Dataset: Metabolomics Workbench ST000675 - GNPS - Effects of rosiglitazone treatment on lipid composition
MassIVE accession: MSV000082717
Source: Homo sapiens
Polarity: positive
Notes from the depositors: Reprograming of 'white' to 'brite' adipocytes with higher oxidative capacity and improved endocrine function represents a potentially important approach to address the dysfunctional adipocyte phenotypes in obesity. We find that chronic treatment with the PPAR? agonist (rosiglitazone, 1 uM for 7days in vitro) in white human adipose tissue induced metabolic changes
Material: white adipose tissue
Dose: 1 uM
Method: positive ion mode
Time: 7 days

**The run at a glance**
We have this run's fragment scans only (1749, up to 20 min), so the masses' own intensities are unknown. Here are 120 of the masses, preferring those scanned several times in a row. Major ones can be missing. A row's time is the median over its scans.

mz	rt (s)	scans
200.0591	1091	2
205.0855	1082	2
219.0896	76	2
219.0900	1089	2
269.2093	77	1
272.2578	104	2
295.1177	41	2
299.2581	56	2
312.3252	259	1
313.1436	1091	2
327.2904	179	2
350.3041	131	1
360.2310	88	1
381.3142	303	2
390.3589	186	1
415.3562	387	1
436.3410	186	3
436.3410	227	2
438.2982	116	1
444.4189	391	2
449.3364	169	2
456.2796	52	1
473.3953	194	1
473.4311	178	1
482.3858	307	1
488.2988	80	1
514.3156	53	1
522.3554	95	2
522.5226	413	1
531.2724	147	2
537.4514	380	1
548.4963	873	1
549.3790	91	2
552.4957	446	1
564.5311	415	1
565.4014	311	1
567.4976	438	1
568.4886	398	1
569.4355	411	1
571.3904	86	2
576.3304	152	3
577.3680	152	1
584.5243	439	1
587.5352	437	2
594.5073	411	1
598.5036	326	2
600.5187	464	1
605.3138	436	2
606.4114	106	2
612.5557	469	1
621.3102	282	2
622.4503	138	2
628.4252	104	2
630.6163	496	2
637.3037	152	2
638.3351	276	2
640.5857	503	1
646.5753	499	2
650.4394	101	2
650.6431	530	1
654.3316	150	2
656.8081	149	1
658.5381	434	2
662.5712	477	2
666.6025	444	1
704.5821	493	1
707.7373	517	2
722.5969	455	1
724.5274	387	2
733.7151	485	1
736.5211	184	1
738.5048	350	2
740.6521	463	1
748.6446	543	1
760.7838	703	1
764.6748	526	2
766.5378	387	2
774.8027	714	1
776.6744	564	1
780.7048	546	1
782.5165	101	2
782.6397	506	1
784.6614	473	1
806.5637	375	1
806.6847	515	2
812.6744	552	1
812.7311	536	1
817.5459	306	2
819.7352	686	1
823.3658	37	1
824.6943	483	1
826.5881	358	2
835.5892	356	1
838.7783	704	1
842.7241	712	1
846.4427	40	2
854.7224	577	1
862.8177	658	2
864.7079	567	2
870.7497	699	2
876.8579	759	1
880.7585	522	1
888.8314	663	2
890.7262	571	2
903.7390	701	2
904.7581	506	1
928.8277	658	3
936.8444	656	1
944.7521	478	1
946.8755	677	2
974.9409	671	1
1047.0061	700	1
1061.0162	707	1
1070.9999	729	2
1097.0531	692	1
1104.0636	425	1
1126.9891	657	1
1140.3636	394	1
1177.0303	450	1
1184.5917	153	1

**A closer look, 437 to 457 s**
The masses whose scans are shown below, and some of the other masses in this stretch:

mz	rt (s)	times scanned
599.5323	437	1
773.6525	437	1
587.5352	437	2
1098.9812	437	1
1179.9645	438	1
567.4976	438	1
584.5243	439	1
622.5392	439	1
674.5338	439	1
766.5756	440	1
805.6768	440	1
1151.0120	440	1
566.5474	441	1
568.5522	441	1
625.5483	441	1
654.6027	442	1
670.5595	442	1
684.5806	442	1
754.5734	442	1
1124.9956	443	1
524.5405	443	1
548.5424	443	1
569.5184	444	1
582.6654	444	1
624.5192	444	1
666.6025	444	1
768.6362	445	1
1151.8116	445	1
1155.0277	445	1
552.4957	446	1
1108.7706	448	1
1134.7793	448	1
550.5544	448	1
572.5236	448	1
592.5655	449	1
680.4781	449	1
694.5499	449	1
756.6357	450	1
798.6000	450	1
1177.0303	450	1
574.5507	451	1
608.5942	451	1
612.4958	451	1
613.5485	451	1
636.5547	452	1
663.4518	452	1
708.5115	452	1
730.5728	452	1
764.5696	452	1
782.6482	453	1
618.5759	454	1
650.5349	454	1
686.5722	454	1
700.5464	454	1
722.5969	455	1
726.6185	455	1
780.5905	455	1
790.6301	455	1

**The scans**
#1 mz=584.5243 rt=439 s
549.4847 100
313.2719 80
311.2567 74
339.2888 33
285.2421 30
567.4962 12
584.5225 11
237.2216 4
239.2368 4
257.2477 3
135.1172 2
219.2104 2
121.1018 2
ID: DG 32:1, C35H66O5, [M+NH4]+; diacylglycerol by its class-specific fragments. Only the total of carbons and double bonds is known.
Assigned peaks:
- m/z 237.2216 C16H29O+
- m/z 239.2368 C16H31O+
- m/z 285.2421 C17H33O3+
- m/z 311.2567 C19H35O3+
- m/z 313.2719 C19H37O3+
- m/z 339.2888 C21H39O3+
- m/z 549.4847 C35H65O4+
- m/z 567.4962 C35H67O5+
- m/z 584.5225 C35H70NO5+ (precursor)

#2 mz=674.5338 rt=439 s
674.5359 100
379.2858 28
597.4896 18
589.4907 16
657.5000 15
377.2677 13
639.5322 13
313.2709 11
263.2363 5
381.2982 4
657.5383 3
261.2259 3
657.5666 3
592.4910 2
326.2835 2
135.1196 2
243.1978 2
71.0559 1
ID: Best ion formula, uncertain: C41H72NO6+.
Assigned peaks:
- m/z 263.2363 C18H31O+
- m/z 326.2835 C23H36N+
- m/z 377.2677 C23H37O4+
- m/z 379.2858 C23H39O4+
- m/z 381.2982 C23H41O4+
- m/z 592.4910 C36H66NO5+
- m/z 597.4896 C39H65O4+
- m/z 674.5359 C41H72NO6+ (precursor)

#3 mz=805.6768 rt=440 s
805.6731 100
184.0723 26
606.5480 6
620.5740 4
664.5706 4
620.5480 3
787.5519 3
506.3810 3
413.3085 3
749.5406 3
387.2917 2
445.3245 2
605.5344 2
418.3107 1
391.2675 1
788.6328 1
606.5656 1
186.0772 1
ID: A weak lead: PC O-37:1, C45H90NO7P, [M+NH4]+. Estimated probability 0.63.
Assigned peaks:
- m/z 184.0723 C5H15NO4P+
- m/z 620.5740 C36H79NO4P+
- m/z 805.6731 C45H94N2O7P+ (precursor)

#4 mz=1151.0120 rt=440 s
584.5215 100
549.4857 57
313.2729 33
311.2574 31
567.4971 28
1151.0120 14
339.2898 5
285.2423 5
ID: Elutes with scan 1, and together they fit one molecule, C35H66O5, as [M+NH4]+ there and [2M+NH4]+ here. So this ion is probably C70H136NO10+.

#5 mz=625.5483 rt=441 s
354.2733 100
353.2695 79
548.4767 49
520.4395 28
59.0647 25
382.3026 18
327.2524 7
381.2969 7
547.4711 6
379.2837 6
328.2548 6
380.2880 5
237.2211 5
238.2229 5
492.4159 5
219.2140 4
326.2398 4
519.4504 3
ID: Best ion formula, uncertain: C37H73N2O5+. This ion alone may not settle the call.

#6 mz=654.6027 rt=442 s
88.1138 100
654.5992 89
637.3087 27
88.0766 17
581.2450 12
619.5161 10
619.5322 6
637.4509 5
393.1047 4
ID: Best ion formula, uncertain: C40H80NO5+. This scan alone may not settle the call.

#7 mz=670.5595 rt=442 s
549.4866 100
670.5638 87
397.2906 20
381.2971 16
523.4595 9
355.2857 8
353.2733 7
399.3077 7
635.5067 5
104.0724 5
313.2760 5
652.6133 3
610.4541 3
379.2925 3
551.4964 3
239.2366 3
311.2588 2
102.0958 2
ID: Best ion formula, uncertain: C39H76NO7+.
Assigned peaks:
- m/z 355.2857 C21H39O4+
- m/z 381.2971 C23H41O4+
- m/z 399.3077 C23H43O5+
- m/z 549.4866 C35H65O4+
- m/z 670.5638 C39H76NO7+ (precursor)

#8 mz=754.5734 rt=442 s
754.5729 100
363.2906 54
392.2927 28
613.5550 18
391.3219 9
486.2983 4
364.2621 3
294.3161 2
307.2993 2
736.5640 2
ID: A weak lead: PE O-38:4, C43H80NO7P, [M+H]+. Estimated probability 0.60.
Assigned peaks:
- m/z 294.3161 C20H40N+
- m/z 363.2906 C23H39O3+
- m/z 391.3219 C25H43O3+
- m/z 486.2983 C25H45NO6P+
- m/z 613.5550 C41H73O3+
- m/z 754.5729 C43H81NO7P+ (precursor)

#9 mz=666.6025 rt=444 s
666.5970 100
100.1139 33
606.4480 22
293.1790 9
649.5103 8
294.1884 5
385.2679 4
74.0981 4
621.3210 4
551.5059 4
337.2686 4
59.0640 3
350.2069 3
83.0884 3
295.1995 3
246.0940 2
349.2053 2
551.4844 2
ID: Best ion formula, uncertain: C41H80NO5+.

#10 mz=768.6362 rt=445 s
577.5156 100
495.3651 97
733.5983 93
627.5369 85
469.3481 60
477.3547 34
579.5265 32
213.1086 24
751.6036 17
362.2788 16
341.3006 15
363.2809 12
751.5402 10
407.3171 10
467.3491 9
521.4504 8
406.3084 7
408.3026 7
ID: Best ion formula, uncertain: C45H86NO8+.
Assigned peaks:
- m/z 362.2788 C23H38O3+•
- m/z 406.3084 C28H40NO+
- m/z 407.3171 C25H43O4+
- m/z 495.3651 C29H51O6+
- m/z 577.5156 C37H69O4+
- m/z 733.5983 C45H81O7+
- m/z 751.6036 C45H83O8+

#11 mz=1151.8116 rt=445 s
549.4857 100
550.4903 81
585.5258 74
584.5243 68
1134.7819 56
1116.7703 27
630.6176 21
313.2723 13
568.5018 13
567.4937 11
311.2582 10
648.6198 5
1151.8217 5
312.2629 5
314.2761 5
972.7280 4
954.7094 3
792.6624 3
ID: The ion is C60H115N2O18+. This ion alone may not settle the call. Some main peaks are unassigned, so the spectrum may be mixed.

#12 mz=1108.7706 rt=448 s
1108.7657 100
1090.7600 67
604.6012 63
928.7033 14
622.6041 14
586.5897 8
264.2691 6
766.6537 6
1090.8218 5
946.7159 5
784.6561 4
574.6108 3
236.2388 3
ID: Likely formula C58H109NO18 ([M+H]+, ion C58H110NO18+). Estimated probability 0.98. Likely class: Sphingolipids.
Ranked candidates for C58H109NO18 [M+H]+:
- CCCCCCCCCCCCCC=CC(O)C(COC1OC(COC2OC(CO)C(OC3OC(CO)C(O)C(O)C3O)C(O)C2O)C(O)C(O)C1O)NC(=O)CCCCCCCCCCCCCCCCCCCCC, p=0.14
- CCCCCCCCCCCCCC=CC(O)C(COC1OC(CO)C(OC2OC(CO)C(OC3OC(CO)C(O)C(O)C3O)C(O)C2O)C(O)C1O)NC(=O)CCCCCCCCCCCCCCCCCCCCC, p=0.09
- CCCCCCCCCCCCCCCCCCCCCCCCCCCCCCCCCC=CC(O)C(COC1OC(CO)C(OC2OC(CO)C(OC3OC(CO)C(O)C(O)C3O)C(O)C2O)C(O)C1O)NC(C)=O, p=0.05
- iGb3Cer d18:1/22:0, CCCCCCCCCCCCCC=CC(O)C(COC1OC(CO)C(OC2OC(CO)C(O)C(OC3OC(CO)C(O)C(O)C3O)C2O)C(O)C1O)NC(=O)CCCCCCCCCCCCCCCCCCCCC, p=0.04
- something else, p=0.68
Assigned peaks:
- m/z 236.2388 C16H30N+
- m/z 264.2691 C18H34N+
- m/z 622.6041 C44H78O+•
- m/z 766.6537 C46H88NO7+
- m/z 928.7033 C52H98NO12+
- m/z 946.7159 C52H100NO13+
- m/z 1090.7600 C58H108NO17+
- m/z 1108.7657 C58H110NO18+ (precursor)

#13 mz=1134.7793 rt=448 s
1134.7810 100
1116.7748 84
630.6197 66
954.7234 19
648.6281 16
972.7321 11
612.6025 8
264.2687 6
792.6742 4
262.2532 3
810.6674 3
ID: Likely formula C60H111NO18 ([M+H]+, ion C60H112NO18+). Estimated probability 0.98. Likely class: Sphingolipids.
Ranked candidates for C60H111NO18 [M+H]+:
- CCCCCCCCCC=CCCC=CC(O)C(COC1OC(CO)C(OC2OC(CO)C(OC3OC(CO)C(O)C(O)C3O)C(O)C2O)C(O)C1O)NC(=O)CCCCCCCCCCCCCCCCCCCCCCC, p=0.13
- CCCCCCCCCCCCCCCCCCCCCCCCCCCCCC=CCCC=CC(O)C(COC1OC(CO)C(OC2OC(CO)C(OC3OC(CO)C(O)C(O)C3O)C(O)C2O)C(O)C1O)NC(=O)CCC, p=0.09
- CCCC=CCCC=CC(O)C(COC1OC(CO)C(OC2OC(CO)C(OC3OC(CO)C(O)C(O)C3O)C(O)C2O)C(O)C1O)NC(=O)CCCCCCCCCCCCCCCCCCCCCCCCCCCCC, p=0.05
- iGb3Cer d18:1/24:1, CCCCCCCCC=CCCCCCCCCCCCCCC(=O)NC(COC1OC(CO)C(OC2OC(CO)C(O)C(OC3OC(CO)C(O)C(O)C3O)C2O)C(O)C1O)C(O)C=CCCCCCCCCCCCCC, p=0.04
- CCCCCCCCCCCCCCCCCCCCCCCCCCCCC=CCCC=CC(O)C(COC1OC(CO)C(OC2OC(CO)C(OC3OC(CO)C(O)C(O)C3O)C(O)C2O)C(O)C1O)NC(=O)CCCC, p=0.04
- something else, p=0.65
Assigned peaks:
- m/z 264.2687 C18H34N+
- m/z 630.6197 C42H80NO2+
- m/z 648.6281 C42H82NO3+
- m/z 792.6742 C48H90NO7+
- m/z 954.7234 C54H100NO12+
- m/z 972.7321 C54H102NO13+
- m/z 1116.7748 C60H110NO17+
- m/z 1134.7810 C60H112NO18+ (precursor)

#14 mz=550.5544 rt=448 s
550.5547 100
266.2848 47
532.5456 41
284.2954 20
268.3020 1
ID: The ion is C36H72NO2+. Estimated probability 1.00.
Assigned peaks:
- m/z 266.2848 C18H36N+
- m/z 284.2954 C18H38NO+
- m/z 532.5456 C36H70NO+
- m/z 550.5547 C36H72NO2+ (precursor)

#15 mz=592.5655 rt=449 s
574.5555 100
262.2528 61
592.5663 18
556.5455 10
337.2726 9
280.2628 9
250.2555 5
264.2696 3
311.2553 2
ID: A weak lead: Cer 38:2;O2, C38H73NO3, [M+H]+. Estimated probability 0.59.
Assigned peaks:
- m/z 262.2528 C18H32N+
- m/z 280.2628 C18H34NO+
- m/z 337.2726 C21H37O3+
- m/z 556.5455 C38H70NO+
- m/z 574.5555 C38H72NO2+
- m/z 592.5663 C38H74NO3+ (precursor)

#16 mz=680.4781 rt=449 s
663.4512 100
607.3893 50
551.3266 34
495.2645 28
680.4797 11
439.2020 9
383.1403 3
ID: Tentatively Tris(2,4-di-tert-butylphenyl)phosphate, CC(C)(C)c1ccc(OP(=O)(Oc2ccc(C(C)(C)C)cc2C(C)(C)C)Oc2ccc(C(C)(C)C)cc2C(C)(C)C)c(C(C)(C)C)c1 (C42H63O4P, [M+NH4]+). Estimated probability 0.65. Likely class: Organic phosphoric acids and derivatives.
Ranked candidates for C42H63O4P [M+NH4]+:
- Tris(2,4-di-tert-butylphenyl)phosphate, CC(C)(C)c1ccc(OP(=O)(Oc2ccc(C(C)(C)C)cc2C(C)(C)C)Oc2ccc(C(C)(C)C)cc2C(C)(C)C)c(C(C)(C)C)c1, p=0.65
- tris(3,5-ditert-butylphenyl) phosphate, CC(C)(C)c1cc(OP(=O)(Oc2cc(C(C)(C)C)cc(C(C)(C)C)c2)Oc2cc(C(C)(C)C)cc(C(C)(C)C)c2)cc(C(C)(C)C)c1, p=0.04
- something else, p=0.31
Assigned peaks:
- m/z 439.2020 C26H32O4P+
- m/z 495.2645 C30H40O4P+
- m/z 551.3266 C34H48O4P+
- m/z 607.3893 C38H56O4P+
- m/z 663.4512 C42H64O4P+
- m/z 680.4797 C42H67NO4P+ (precursor)

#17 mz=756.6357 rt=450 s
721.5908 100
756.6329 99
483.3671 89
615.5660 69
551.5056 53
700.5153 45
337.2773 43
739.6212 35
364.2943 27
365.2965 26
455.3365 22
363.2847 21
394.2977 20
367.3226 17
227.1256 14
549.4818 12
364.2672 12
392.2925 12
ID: Best ion formula, uncertain: C44H86NO8+. This scan alone may not settle the call.

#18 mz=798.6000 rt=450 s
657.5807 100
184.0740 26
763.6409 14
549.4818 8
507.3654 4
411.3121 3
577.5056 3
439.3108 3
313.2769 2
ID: The ion is C45H85NO8P+. Estimated probability 0.97. Likely class: Glycerophospholipids.
Assigned peaks:
- m/z 184.0740 C5H15NO4P+
- m/z 657.5807 C43H77O4+

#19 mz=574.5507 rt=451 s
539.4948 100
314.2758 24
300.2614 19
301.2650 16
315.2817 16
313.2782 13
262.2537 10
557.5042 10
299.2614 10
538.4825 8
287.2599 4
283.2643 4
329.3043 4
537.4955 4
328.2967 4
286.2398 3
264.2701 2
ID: Best ion formula, uncertain: C38H72NO2+. Some main peaks are unassigned, so the spectrum may be mixed.

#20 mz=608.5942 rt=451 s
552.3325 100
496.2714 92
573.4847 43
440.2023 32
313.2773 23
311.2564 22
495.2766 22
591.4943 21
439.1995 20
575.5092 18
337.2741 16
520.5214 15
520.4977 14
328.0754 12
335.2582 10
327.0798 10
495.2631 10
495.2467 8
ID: Best ion formula, uncertain: C39H78NO3+. Some main peaks are unassigned, so the spectrum may be mixed.

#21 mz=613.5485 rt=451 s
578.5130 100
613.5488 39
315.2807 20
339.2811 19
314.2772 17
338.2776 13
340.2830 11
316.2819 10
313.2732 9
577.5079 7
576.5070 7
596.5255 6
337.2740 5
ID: Best ion formula, uncertain: C36H73N2O5+. Estimated probability 0.59.
Assigned peaks:
- m/z 313.2732 C19H37O3+
- m/z 315.2807 C21H35N2+
- m/z 337.2740 C21H37O3+
- m/z 340.2830 C20H38NO3+
- m/z 578.5130 C36H68NO4+
- m/z 596.5255 C36H70NO5+
- m/z 613.5488 C36H73N2O5+ (precursor)

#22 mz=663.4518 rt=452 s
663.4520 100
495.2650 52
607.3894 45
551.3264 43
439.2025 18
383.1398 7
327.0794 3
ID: Appears at about the same time as scan 16, and together they fit one molecule, C42H63O4P, as [M+NH4]+ there and [M+H]+ here. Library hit: Tris(2,4-di-tert-butylphenyl)phosphate; C42H63O4P; [M+H]+; CC(C)(C)c1ccc(OP(=O)(Oc2ccc(C(C)(C)C)cc2C(C)(C)C)Oc2ccc(C(C)(C)C)cc2C(C)(C)C)c(C(C)(C)C)c1. Class: Organic phosphoric acids and derivatives.
Assigned peaks:
- m/z 383.1398 C22H24O4P+
- m/z 439.2025 C26H32O4P+
- m/z 495.2650 C30H40O4P+
- m/z 551.3264 C34H48O4P+
- m/z 607.3894 C38H56O4P+
- m/z 663.4520 C42H64O4P+ (precursor)

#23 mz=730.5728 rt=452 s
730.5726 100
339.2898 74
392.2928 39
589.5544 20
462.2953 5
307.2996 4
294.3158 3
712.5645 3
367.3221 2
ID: A weak lead: PE O-36:2, C41H80NO7P, [M+H]+. Estimated probability 0.55.
Assigned peaks:
- m/z 294.3158 C20H40N+
- m/z 307.2996 C21H39O+
- m/z 339.2898 C21H39O3+
- m/z 462.2953 C23H45NO6P+
- m/z 589.5544 C39H73O3+
- m/z 730.5726 C41H81NO7P+ (precursor)

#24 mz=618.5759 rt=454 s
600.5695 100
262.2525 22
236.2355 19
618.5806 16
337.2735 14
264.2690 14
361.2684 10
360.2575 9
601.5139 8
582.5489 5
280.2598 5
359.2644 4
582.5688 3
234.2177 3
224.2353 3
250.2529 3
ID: Mass differences fit H2O to 600.5695. Ranked ion formulas (unconfirmed): C40H76NO3+, score 0.14.

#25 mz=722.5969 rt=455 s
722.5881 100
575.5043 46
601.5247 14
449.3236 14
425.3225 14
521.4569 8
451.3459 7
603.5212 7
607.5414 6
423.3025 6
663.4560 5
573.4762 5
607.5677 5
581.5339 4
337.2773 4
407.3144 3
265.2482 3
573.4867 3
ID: Best ion formula, uncertain: C43H80NO7+. Estimated probability 0.81.
Assigned peaks:
- m/z 407.3144 C25H43O4+
- m/z 449.3236 C27H45O5+
- m/z 521.4569 C33H61O4+
- m/z 573.4867 C37H65O4+
- m/z 575.5043 C37H67O4+
- m/z 603.5212 C35H71O7+
- m/z 607.5414 C42H71O2+
- m/z 607.5677 C39H75O4+
- m/z 722.5881 C43H80NO7+ (precursor)

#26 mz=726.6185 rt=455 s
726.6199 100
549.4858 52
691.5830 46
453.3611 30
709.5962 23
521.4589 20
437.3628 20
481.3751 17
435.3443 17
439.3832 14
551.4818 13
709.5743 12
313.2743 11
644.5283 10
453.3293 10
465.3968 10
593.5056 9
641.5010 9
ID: Mass differences fit NH3 to 709.5962, H2O + NH3 to 691.5830.

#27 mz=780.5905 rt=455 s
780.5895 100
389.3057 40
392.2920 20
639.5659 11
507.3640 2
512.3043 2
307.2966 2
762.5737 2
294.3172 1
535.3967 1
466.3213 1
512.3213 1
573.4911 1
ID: A weak lead: PE O-40:5, C45H82NO7P, [M+H]+. Estimated probability 0.52.
Assigned peaks:
- m/z 389.3057 C25H41O3+
- m/z 780.5895 C45H83NO7P+ (precursor)

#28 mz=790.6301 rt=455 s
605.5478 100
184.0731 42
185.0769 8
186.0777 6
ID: The ion is C44H89NO8P+. Estimated probability 0.93. Likely class: Glycerophospholipids.
Assigned peaks:
- m/z 184.0731 C5H15NO4P+
- m/z 605.5478 C39H73O4+

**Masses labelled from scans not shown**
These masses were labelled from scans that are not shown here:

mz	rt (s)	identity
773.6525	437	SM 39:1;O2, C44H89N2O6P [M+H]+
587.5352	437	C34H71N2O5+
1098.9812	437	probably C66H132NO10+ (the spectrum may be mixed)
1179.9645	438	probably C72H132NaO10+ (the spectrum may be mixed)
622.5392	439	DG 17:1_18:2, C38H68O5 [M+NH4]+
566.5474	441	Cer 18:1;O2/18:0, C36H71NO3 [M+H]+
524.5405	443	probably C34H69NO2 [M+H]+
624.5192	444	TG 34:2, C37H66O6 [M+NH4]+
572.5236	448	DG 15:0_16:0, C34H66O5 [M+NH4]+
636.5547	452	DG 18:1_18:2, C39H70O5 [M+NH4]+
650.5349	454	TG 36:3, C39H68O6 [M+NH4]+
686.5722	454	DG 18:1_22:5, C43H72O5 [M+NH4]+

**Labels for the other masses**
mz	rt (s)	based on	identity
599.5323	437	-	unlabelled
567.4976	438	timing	probably [M+H]+ of the molecule that gives 584.5243 (DG 32:1)
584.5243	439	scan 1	DG 32:1, C35H66O5 [M+NH4]+
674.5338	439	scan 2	tentatively C41H72NO6+
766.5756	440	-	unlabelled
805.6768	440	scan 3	tentatively PC O-37:1, C45H90NO7P [M+NH4]+
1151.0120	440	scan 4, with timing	probably [2M+NH4]+ of the molecule that gives 584.5243 (DG 32:1)
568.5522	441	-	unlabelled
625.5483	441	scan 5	tentatively C37H73N2O5+
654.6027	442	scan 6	tentatively C40H80NO5+
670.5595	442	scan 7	tentatively C39H76NO7+
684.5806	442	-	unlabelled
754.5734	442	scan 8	tentatively PE O-38:4, C43H80NO7P [M+H]+
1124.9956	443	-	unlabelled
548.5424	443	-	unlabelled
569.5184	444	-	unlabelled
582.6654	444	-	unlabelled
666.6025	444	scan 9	tentatively C41H80NO5+
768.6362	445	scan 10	tentatively C45H86NO8+
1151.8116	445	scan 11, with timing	probably [M+NH4]+ of the molecule that gives 1134.7793 (C60H111NO18)
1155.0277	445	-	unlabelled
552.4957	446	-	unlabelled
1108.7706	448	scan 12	probably C58H109NO18 [M+H]+
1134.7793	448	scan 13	probably C60H111NO18 [M+H]+
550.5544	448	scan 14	C36H72NO2+
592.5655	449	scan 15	tentatively Cer 38:2;O2, C38H73NO3 [M+H]+
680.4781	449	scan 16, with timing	probably [M+NH4]+ of the molecule that gives 663.4518 (putatively Tris(2,4-di-tert-butylphenyl)phosphate), usually a lab contaminant
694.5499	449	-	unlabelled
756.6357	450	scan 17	tentatively C44H86NO8+
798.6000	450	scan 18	C45H85NO8P+
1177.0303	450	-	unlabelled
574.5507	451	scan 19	tentatively C38H72NO2+ (the spectrum may be mixed)
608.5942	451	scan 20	tentatively C39H78NO3+ (the spectrum may be mixed)
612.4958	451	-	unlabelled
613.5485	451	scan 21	tentatively C36H73N2O5+
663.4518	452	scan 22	putatively Tris(2,4-di-tert-butylphenyl)phosphate, C42H63O4P [M+H]+, usually a lab contaminant
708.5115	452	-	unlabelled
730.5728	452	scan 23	tentatively PE O-36:2, C41H80NO7P [M+H]+
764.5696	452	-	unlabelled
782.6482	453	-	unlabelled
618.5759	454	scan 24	unlabelled
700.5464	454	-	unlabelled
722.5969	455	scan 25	tentatively C43H80NO7+
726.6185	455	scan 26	unlabelled
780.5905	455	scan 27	tentatively PE O-40:5, C45H82NO7P [M+H]+
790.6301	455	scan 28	C44H89NO8P+

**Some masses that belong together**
- At 439 s, 3 masses probably come from one molecule, DG 32:1 (C35H66O5): 584.5243 [M+NH4]+, 567.4976 [M+H]+ and 1151.0120 [2M+NH4]+.
- At 448 s, 2 masses probably come from one molecule, C60H111NO18: 1134.7793 [M+H]+ and 1151.8116 [M+NH4]+.
- At 452 s, 2 masses probably come from one molecule, putatively Tris(2,4-di-tert-butylphenyl)phosphate (C42H63O4P), usually a lab contaminant: 663.4518 [M+H]+ and 680.4781 [M+NH4]+.